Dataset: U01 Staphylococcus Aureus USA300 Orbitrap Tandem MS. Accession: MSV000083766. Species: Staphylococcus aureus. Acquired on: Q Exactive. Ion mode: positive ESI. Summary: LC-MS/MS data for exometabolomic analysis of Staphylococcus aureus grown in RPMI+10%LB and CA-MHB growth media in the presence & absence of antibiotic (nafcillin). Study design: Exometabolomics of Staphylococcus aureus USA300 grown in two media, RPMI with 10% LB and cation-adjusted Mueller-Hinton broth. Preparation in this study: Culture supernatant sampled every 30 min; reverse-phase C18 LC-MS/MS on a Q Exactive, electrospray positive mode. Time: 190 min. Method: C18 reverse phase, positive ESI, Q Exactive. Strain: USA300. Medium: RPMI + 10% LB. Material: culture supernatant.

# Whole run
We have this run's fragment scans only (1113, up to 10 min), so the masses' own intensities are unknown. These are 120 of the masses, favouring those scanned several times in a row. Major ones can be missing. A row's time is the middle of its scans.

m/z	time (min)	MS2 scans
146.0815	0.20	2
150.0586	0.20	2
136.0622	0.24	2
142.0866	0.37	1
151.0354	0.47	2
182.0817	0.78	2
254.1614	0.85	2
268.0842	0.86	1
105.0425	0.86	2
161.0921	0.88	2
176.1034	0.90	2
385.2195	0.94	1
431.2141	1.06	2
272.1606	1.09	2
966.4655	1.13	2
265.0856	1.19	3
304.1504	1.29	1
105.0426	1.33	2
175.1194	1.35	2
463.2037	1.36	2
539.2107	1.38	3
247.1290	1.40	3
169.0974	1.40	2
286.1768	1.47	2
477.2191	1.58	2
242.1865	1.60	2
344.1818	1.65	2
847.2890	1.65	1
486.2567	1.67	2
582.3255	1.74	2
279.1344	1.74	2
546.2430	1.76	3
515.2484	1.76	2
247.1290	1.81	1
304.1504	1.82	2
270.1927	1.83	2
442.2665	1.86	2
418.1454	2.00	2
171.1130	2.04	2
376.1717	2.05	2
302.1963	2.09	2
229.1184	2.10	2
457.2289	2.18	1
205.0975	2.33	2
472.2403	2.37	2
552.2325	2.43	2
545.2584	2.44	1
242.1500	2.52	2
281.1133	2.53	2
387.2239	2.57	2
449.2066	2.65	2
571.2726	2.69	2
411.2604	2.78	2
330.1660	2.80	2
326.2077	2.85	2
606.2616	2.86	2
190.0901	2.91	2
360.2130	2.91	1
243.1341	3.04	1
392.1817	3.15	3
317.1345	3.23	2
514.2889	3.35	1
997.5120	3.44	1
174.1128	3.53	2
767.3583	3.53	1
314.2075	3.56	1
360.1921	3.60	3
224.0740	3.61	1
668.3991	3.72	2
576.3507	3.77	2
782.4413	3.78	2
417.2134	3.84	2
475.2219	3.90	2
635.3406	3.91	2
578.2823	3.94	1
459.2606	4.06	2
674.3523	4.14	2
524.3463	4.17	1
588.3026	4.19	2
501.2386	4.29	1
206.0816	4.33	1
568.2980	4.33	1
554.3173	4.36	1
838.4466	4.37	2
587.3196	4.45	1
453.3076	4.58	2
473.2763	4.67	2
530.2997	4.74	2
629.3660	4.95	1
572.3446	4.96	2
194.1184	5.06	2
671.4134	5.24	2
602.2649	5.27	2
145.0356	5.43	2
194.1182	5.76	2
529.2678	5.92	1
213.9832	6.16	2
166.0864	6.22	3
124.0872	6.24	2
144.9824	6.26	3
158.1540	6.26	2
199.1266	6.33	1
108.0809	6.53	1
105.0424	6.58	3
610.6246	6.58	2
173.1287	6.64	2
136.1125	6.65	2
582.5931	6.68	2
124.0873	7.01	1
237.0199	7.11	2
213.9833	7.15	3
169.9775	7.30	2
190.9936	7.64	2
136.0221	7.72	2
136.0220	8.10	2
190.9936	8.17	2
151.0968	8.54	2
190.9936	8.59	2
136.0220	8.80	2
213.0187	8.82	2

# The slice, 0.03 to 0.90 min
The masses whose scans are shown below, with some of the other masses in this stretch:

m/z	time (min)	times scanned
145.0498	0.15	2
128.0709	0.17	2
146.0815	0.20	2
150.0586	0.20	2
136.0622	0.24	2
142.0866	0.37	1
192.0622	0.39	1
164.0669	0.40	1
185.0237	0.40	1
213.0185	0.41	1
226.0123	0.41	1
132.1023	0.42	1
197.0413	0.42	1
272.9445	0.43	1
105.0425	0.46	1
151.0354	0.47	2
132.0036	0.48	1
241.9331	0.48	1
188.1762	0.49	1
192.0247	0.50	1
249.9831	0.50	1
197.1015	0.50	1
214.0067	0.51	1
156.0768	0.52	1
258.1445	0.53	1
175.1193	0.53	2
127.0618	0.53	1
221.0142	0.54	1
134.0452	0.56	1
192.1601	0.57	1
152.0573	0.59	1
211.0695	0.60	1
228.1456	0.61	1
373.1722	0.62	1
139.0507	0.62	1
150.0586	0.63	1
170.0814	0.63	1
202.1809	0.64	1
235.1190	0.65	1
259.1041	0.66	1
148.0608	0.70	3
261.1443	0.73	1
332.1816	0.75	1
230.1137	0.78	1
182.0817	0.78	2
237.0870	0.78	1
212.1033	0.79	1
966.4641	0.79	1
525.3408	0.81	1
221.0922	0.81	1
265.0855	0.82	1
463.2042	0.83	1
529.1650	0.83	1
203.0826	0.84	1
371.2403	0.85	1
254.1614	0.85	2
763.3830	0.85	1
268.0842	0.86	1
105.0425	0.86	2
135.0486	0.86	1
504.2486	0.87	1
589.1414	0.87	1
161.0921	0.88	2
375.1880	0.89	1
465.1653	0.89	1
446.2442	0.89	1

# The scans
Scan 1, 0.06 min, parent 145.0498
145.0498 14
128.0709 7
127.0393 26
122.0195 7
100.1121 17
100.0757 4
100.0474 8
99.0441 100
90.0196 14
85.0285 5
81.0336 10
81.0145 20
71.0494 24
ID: Ion formula C6H9O4+; adduct and structure open. Estimated probability 0.98.
Annotated peaks: m/z 71.0494 C4H7O+ (loss of C2H2O3); m/z 81.0336 C5H5O+ (loss of CH2O2 + H2O); m/z 85.0285 C4H5O2+ (loss of C2H4O2); m/z 99.0441 C5H7O2+ (loss of CH2O2); m/z 127.0393 C6H7O3+ (loss of H2O); m/z 145.0498 C6H9O4+ precursor

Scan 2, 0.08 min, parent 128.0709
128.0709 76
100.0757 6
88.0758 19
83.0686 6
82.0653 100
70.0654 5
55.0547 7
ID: Ion formula C6H10NO2+; adduct and structure open. Estimated probability 0.98. Likely class: Carboxylic acids and derivatives.
Annotated peaks: m/z 55.0547 C4H7+ (loss of C2H3NO2); m/z 70.0654 C4H8N+ (loss of C2H2O2); m/z 82.0653 C5H8N+ (loss of CH2O2); m/z 100.0757 C5H10NO+ (loss of CO); m/z 128.0709 C6H10NO2+ precursor

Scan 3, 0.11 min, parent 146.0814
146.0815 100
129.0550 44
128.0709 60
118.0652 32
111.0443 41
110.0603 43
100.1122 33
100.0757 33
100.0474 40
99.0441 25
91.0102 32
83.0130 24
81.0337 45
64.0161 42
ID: Ion formula C6H12NO3+; adduct and structure open. Estimated probability 1.00.
Ranked candidates for C6H11NO3 [M+H]+: 4-amino-2-(hydroxymethyl)-3,4-dihydro-2H-pyran-3-ol, NC1C=COC(CO)C1O 0.13; other 0.87
Annotated peaks: m/z 81.0337 C5H5O+; m/z 83.0130 C4H3O2+; m/z 99.0441 C5H7O2+ (loss of CH5NO); m/z 100.0757 C5H10NO+ (loss of CH2O2); m/z 110.0603 C6H8NO+ (loss of 2 H2O); m/z 111.0443 C6H7O2+ (loss of H2O + NH3); m/z 128.0709 C6H10NO2+ (loss of H2O); m/z 129.0550 C6H9O3+ (loss of NH3); m/z 146.0815 C6H12NO3+ precursor

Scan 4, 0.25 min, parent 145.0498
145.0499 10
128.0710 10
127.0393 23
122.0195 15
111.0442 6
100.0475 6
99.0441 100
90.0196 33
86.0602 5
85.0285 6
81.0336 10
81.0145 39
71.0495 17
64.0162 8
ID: Ion formula C6H9O4+; adduct and structure open. Estimated probability 0.98.
Annotated peaks: m/z 71.0495 C4H7O+ (loss of C2H2O3); m/z 81.0336 C5H5O+ (loss of CH2O2 + H2O); m/z 85.0285 C4H5O2+ (loss of C2H4O2); m/z 99.0441 C5H7O2+ (loss of CH2O2); m/z 127.0393 C6H7O3+ (loss of H2O); m/z 145.0499 C6H9O4+ precursor

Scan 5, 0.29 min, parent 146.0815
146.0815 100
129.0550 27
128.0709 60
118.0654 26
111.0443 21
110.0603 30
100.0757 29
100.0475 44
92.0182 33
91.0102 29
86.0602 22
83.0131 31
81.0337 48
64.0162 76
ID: Ion formula C6H12NO3+; adduct and structure open. Estimated probability 0.93.
Annotated peaks: m/z 81.0337 C5H5O+; m/z 83.0131 C4H3O2+; m/z 86.0602 C4H8NO+ (loss of C2H4O2); m/z 100.0757 C5H10NO+ (loss of CH2O2); m/z 110.0603 C6H8NO+ (loss of 2 H2O); m/z 111.0443 C6H7O2+ (loss of H2O + NH3); m/z 128.0709 C6H10NO2+ (loss of H2O); m/z 129.0550 C6H9O3+ (loss of NH3); m/z 146.0815 C6H12NO3+ precursor

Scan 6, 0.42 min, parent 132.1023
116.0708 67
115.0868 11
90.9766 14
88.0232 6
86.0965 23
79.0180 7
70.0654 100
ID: Likely formula C6H13NO2 ([M+H]+, ion C6H14NO2+). Estimated probability 0.95.
Ranked candidates for C6H13NO2 [M+H]+: Leucine, CC(C)CC(N)C(=O)O 0.18; other 0.82
Annotated peaks: m/z 70.0654 C4H8N+ (loss of C2H6O2); m/z 86.0965 C5H12N+ (loss of CH2O2); m/z 116.0708 C5H10NO2+ (loss of CH4)

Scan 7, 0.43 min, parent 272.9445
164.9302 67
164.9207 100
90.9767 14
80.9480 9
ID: Likely inorganic or metal-containing ion. Estimated probability 0.80.

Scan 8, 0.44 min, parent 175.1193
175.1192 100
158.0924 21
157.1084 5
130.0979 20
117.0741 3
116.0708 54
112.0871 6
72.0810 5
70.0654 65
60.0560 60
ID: C6H14N4O2, seen as [M+H]+. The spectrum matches Arginine, N=C(N)NCCCC(N)C(=O)O (MSI level 2).
Annotated peaks: m/z 70.0654 C4H8N+; m/z 72.0810 C4H10N+; m/z 112.0871 C5H10N3+ (loss of CH5NO2); m/z 116.0708 C5H10NO2+ (loss of CH5N3); m/z 130.0979 C5H12N3O+ (loss of CH3NO); m/z 157.1084 C6H13N4O+ (loss of H2O); m/z 158.0924 C6H12N3O2+ (loss of NH3); m/z 175.1192 C6H15N4O2+ precursor

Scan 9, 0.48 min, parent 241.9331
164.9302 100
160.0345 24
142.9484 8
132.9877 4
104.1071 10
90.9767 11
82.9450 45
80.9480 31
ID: Likely inorganic or metal-containing ion. Estimated probability 0.65.

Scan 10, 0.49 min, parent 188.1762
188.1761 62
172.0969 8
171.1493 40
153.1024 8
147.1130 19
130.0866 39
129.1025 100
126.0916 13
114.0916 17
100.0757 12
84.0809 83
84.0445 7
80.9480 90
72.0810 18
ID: Likely formula C9H21N3O ([M+H]+, ion C9H22N3O+). Estimated probability 0.95. Likely class: Carboximidic acids and derivatives.
Ranked candidates for C9H21N3O [M+H]+: N1-Acetylspermidine, CC(=O)NCCCNCCCCN 0.34; N8-Acetylspermidine, CC(=O)NCCCCNCCCN 0.07; other 0.59
Annotated peaks: m/z 72.0810 C4H10N+; m/z 84.0445 C4H6NO+; m/z 84.0809 C5H10N+; m/z 100.0757 C5H10NO+ (loss of C4H12N2); m/z 114.0916 C6H12NO+ (loss of C3H10N2); m/z 129.1025 C6H13N2O+ (loss of C3H9N); m/z 171.1493 C9H19N2O+ (loss of NH3); m/z 188.1761 C9H22N3O+ precursor

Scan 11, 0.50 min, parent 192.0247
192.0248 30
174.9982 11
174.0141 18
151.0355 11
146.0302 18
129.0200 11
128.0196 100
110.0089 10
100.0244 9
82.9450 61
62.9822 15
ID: Losses from the precursor: NH3 to 174.9982, H2O to 174.0141, C5H7NO3 to 62.9822. Formula: undetermined. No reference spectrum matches.

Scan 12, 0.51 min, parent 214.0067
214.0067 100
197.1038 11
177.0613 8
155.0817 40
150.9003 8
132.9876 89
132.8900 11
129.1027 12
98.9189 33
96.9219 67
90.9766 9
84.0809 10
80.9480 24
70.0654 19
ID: Formula: undetermined. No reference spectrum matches.

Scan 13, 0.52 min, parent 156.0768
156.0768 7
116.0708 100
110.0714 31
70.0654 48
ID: Ion formula C6H10N3O2+; adduct and structure open. Estimated probability 1.00.
Annotated peaks: m/z 70.0654 C4H8N+ (loss of C2H2N2O2); m/z 110.0714 C5H8N3+ (loss of CH2O2); m/z 116.0708 C5H10NO2+ (loss of CN2); m/z 156.0768 C6H10N3O2+ precursor

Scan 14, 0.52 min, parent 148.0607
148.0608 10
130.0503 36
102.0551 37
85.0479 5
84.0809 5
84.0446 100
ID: Level 2: glutamic acid | C5H9NO4 | [M+H]+ | NC(CCC(=O)O)C(=O)O.
Annotated peaks: m/z 84.0446 C4H6NO+ (loss of CH2O2 + H2O); m/z 102.0551 C4H8NO2+ (loss of CH2O2); m/z 130.0503 C5H8NO3+ (loss of H2O); m/z 148.0608 C5H10NO4+ precursor

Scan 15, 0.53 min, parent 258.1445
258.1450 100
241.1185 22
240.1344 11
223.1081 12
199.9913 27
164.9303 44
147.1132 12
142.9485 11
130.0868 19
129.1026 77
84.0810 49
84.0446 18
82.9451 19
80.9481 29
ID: Ion formula C11H20N3O4+; adduct and structure open. Estimated probability 0.95. Likely class: Carboxylic acids and derivatives.
Annotated peaks: m/z 84.0446 C4H6NO+; m/z 84.0810 C5H10N+; m/z 129.1026 C6H13N2O+; m/z 130.0868 C6H12NO2+; m/z 147.1132 C6H15N2O2+; m/z 223.1081 C11H15N2O3+ (loss of H2O + NH3); m/z 240.1344 C11H18N3O3+ (loss of H2O); m/z 241.1185 C11H17N2O4+ (loss of NH3); m/z 258.1450 C11H20N3O4+ precursor

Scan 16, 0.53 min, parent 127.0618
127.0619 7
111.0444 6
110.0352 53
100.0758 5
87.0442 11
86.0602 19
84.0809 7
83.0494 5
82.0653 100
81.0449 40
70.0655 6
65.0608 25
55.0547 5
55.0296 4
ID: Likely formula C4H6N4O ([M+H]+, ion C4H7N4O+).

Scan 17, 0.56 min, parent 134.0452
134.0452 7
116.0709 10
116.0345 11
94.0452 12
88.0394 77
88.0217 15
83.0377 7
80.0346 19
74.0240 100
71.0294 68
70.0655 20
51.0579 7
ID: Likely Aspartic acid, NC(CC(=O)O)C(=O)O or a close isomer (C4H7NO4, [M+H]+). Estimated probability 0.74. Likely class: Carboxylic acids and derivatives.
Ranked candidates for C4H7NO4 [M+H]+: Aspartic acid, NC(CC(=O)O)C(=O)O 0.40; other 0.60
Annotated peaks: m/z 74.0240 C2H4NO2+ (loss of C2H4O2); m/z 80.0346 CH6NO3+ (loss of C3H2O); m/z 88.0394 C3H6NO2+ (loss of CH2O2); m/z 116.0345 C4H6NO3+ (loss of H2O); m/z 134.0452 C4H8NO4+ precursor

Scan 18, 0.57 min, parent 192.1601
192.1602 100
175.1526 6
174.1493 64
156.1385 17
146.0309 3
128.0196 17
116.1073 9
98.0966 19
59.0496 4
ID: C9H21NO3, [M+H]+: Triisopropanolamine or an isomer (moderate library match). CC(O)CN(CC(C)O)CC(C)O.
Annotated peaks: m/z 59.0496 C3H7O+; m/z 98.0966 C6H12N+; m/z 116.1073 C6H14NO+ (loss of C3H8O2); m/z 156.1385 C9H18NO+ (loss of 2 H2O); m/z 174.1493 C9H20NO2+ (loss of H2O); m/z 192.1602 C9H22NO3+ precursor

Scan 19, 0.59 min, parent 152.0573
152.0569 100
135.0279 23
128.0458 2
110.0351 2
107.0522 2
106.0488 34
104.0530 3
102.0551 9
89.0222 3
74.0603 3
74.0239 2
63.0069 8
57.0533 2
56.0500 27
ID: Ion formula C5H6N5O+; adduct and structure open.

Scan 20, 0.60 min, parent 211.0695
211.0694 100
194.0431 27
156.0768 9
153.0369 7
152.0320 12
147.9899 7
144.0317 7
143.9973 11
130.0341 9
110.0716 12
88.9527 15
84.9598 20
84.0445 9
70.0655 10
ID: Ion formula probably C7H12N2NaO4+.

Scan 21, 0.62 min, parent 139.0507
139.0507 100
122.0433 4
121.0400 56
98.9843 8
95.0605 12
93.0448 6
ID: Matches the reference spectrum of Urocanic acid. Formula C6H6N2O2, ion [M+H]+, structure O=C(O)C=Cc1c[nH]cn1.
Annotated peaks: m/z 93.0448 C5H5N2+ (loss of CH2O2); m/z 95.0605 C5H7N2+ (loss of CO2); m/z 121.0400 C6H5N2O+ (loss of H2O); m/z 139.0507 C6H7N2O2+ precursor

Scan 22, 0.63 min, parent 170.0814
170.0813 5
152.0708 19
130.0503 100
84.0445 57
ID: Ion formula C8H12NO3+; adduct and structure open. Estimated probability 1.00.
Annotated peaks: m/z 84.0445 C4H6NO+ (loss of C4H6O2); m/z 130.0503 C5H8NO3+ (loss of C3H4); m/z 152.0708 C8H10NO2+ (loss of H2O); m/z 170.0813 C8H12NO3+ precursor

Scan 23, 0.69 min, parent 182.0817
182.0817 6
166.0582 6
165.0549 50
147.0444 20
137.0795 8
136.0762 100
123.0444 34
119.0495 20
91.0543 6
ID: Putatively Tyrosine (C9H11NO3, [M+H]+): NC(Cc1ccc(O)cc1)C(=O)O.
Annotated peaks: m/z 91.0543 C7H7+ (loss of C2H5NO3); m/z 119.0495 C8H7O+ (loss of CH5NO2); m/z 123.0444 C7H7O2+ (loss of C2H5NO); m/z 136.0762 C8H10NO+ (loss of CH2O2); m/z 147.0444 C9H7O2+ (loss of H2O + NH3); m/z 165.0549 C9H9O3+ (loss of NH3); m/z 182.0817 C9H12NO3+ precursor

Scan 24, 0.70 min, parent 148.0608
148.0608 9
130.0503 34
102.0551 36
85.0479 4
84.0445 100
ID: C5H9NO4, seen as [M+H]+. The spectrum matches glutamic acid, C(=O)(O)CCC(N)C(=O)O (MSI level 2).
Annotated peaks: m/z 84.0445 C4H6NO+ (loss of CH2O2 + H2O); m/z 102.0551 C4H8NO2+ (loss of CH2O2); m/z 130.0503 C5H8NO3+ (loss of H2O); m/z 148.0608 C5H10NO4+ precursor

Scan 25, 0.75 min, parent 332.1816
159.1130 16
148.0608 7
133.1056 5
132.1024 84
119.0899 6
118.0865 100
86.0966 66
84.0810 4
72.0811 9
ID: Ion formula probably C14H26N3O6+. Estimated probability 0.74.
Annotated peaks: m/z 72.0811 C4H10N+; m/z 84.0810 C5H10N+; m/z 86.0966 C5H12N+; m/z 118.0865 C5H12NO2+; m/z 132.1024 C6H14NO2+; m/z 148.0608 C5H10NO4+; m/z 159.1130 C7H15N2O2+

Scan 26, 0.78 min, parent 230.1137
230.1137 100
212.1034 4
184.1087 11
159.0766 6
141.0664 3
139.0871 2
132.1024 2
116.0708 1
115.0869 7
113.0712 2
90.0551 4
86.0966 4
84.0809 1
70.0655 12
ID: Likely formula C9H15N3O4 ([M+H]+, ion C9H16N3O4+). Estimated probability 0.75.
Annotated peaks: m/z 70.0655 C4H8N+; m/z 84.0809 C5H10N+; m/z 86.0966 C5H12N+; m/z 90.0551 C3H8NO2+; m/z 113.0712 C5H9N2O+; m/z 115.0869 C5H11N2O+; m/z 116.0708 C5H10NO2+; m/z 132.1024 C6H14NO2+ (loss of C3H2N2O2); m/z 139.0871 C7H11N2O+ (loss of C2H5NO3); m/z 141.0664 C6H9N2O2+ (loss of C3H7NO2); m/z 159.0766 C6H11N2O3+ (loss of C3H5NO); m/z 184.1087 C8H14N3O2+ (loss of CH2O2); m/z 212.1034 C9H14N3O3+ (loss of H2O); m/z 230.1137 C9H16N3O4+ precursor

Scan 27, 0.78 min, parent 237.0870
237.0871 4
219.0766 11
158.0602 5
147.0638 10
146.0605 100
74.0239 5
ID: Ion formula C11H13N2O4+; adduct and structure open. Estimated probability 0.99.
Ranked candidates for C11H12N2O4 [M+H]+: 3-(3-hydroxy-2-oxo-2,3-dihydro-1H-indol-3-yl)-alanine, NC(CC1(O)C(=O)Nc2ccccc21)C(=O)O 0.34; O=C(O)C(Cc1c[nH]c2ccc(O)cc12)NO 0.06; Formylkynurenine, NC(CC(=O)c1ccccc1NC=O)C(=O)O 0.04; other 0.56
Annotated peaks: m/z 74.0239 C2H4NO2+; m/z 146.0605 C9H8NO+ (loss of C2H5NO3); m/z 158.0602 C10H8NO+ (loss of CH5NO3); m/z 219.0766 C11H11N2O3+ (loss of H2O); m/z 237.0871 C11H13N2O4+ precursor

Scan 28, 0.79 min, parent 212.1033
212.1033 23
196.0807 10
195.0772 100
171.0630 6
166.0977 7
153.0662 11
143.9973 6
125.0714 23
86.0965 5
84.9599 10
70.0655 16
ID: Ion formula C9H14N3O3+; adduct and structure open. Estimated probability 1.00. Likely class: Carboxylic acids and derivatives.
Annotated peaks: m/z 70.0655 C4H8N+; m/z 86.0965 C5H12N+; m/z 125.0714 C6H9N2O+ (loss of C3H5NO2); m/z 153.0662 C7H9N2O2+ (loss of C2H5NO); m/z 166.0977 C8H12N3O+ (loss of CH2O2); m/z 195.0772 C9H11N2O3+ (loss of NH3); m/z 212.1033 C9H14N3O3+ precursor

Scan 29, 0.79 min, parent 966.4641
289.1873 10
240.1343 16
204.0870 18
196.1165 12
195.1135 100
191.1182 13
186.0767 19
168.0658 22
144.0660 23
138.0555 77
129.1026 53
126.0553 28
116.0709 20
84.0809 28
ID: (NAG)(NAM)-AqKAA, CC(=O)NC1C(OC2C(CO)OC(O)C(NC(C)=O)C2OC(C)C(=O)NC(C)C(=O)NC(CCC(=O)NC(CCCCN)C(=O)NC(C)C(=O)NC(C)C(=O)O)C(N)=O)OC(CO)C(O)C1O or a close isomer (C39H67N9O19, [M+H]+). Estimated probability 0.93. Likely class: Carboxylic acids and derivatives.
Annotated peaks: m/z 84.0809 C5H10N+; m/z 116.0709 C5H10NO2+; m/z 126.0553 C6H8NO2+; m/z 129.1026 C6H13N2O+; m/z 138.0555 C7H8NO2+; m/z 144.0660 C6H10NO3+; m/z 168.0658 C8H10NO3+; m/z 186.0767 C8H12NO4+; m/z 191.1182 C11H15N2O+; m/z 195.1135 C10H15N2O2+; m/z 204.0870 C8H14NO5+; m/z 240.1343 C11H18N3O3+; m/z 289.1873 C12H25N4O4+

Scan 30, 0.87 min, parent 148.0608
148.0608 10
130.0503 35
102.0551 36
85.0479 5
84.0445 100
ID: C5H9NO4, seen as [M+H]+. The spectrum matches glutamic acid, NC(CCC(=O)O)C(=O)O (MSI level 2).
Annotated peaks: m/z 84.0445 C4H6NO+ (loss of CH2O2 + H2O); m/z 102.0551 C4H8NO2+ (loss of CH2O2); m/z 130.0503 C5H8NO3+ (loss of H2O); m/z 148.0608 C5H10NO4+ precursor

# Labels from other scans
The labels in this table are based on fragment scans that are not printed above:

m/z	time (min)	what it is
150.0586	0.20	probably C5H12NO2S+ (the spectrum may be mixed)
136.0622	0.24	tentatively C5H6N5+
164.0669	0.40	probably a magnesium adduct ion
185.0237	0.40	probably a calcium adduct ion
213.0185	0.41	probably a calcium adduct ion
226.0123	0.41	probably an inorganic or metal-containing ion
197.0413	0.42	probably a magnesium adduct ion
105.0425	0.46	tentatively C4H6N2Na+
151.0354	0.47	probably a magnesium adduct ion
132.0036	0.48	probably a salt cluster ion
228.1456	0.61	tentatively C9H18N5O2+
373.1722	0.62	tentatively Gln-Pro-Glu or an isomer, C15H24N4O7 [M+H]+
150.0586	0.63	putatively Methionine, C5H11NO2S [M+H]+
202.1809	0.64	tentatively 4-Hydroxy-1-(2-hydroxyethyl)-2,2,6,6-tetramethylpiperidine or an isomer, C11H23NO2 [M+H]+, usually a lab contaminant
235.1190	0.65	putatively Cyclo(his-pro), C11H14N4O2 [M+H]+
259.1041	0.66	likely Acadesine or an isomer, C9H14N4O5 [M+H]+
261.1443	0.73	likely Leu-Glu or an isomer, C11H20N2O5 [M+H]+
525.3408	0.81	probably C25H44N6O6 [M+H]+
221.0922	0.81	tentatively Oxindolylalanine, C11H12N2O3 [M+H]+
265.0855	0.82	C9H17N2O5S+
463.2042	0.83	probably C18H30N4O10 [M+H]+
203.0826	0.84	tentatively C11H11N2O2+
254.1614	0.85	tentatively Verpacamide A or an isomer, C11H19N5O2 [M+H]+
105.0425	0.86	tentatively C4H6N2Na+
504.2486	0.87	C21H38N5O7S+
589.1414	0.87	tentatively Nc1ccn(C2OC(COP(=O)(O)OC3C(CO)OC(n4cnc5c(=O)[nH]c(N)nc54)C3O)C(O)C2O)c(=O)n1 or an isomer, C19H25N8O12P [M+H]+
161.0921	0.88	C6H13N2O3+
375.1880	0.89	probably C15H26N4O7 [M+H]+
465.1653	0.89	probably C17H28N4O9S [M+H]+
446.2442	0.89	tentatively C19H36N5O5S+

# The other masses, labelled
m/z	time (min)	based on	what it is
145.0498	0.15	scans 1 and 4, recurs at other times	C6H9O4+ (perhaps background, or a peak's tail)
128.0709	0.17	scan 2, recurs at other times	C6H10NO2+ (perhaps background, or a peak's tail)
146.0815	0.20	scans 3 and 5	C6H12NO3+
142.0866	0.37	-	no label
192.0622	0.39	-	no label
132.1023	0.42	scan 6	probably C6H13NO2 [M+H]+
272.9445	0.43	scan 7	probably an inorganic or metal-containing ion
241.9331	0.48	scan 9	probably an inorganic or metal-containing ion
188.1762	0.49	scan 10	probably C9H21N3O [M+H]+
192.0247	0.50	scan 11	no label
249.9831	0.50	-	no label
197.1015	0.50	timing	probably [M+Na]+ of the molecule that gives 175.1193 (putatively Arginine)
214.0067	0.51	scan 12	no label
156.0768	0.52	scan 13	C6H10N3O2+
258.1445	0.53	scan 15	C11H20N3O4+
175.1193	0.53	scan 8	putatively Arginine, C6H14N4O2 [M+H]+
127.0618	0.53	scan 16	probably C4H6N4O [M+H]+
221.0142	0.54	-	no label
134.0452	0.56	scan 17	likely Aspartic acid or an isomer, C4H7NO4 [M+H]+
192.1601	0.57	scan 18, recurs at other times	tentatively Triisopropanolamine or an isomer, C9H21NO3 [M+H]+, usually a lab contaminant (perhaps background, or a peak's tail)
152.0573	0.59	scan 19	probably C5H6N5O+
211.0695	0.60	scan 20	tentatively C7H12N2NaO4+
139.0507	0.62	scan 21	putatively Urocanic acid, C6H6N2O2 [M+H]+
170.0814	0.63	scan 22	C8H12NO3+
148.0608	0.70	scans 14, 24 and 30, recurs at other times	putatively glutamic acid, C5H9NO4 [M+H]+ (perhaps background, or a peak's tail)
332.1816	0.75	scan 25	tentatively C14H26N3O6+
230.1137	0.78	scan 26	probably C9H15N3O4 [M+H]+
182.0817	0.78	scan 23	putatively Tyrosine, C9H11NO3 [M+H]+
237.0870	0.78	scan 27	C11H13N2O4+
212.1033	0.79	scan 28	C9H14N3O3+
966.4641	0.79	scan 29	(NAG)(NAM)-AqKAA or an isomer, C39H67N9O19 [M+H]+
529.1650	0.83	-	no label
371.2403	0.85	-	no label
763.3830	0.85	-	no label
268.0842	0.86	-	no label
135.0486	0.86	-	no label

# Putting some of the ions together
- At 0.53 min, 2 masses probably come from one molecule, putatively Arginine (C6H14N4O2): 175.1193 [M+H]+ and 197.1015 [M+Na]+.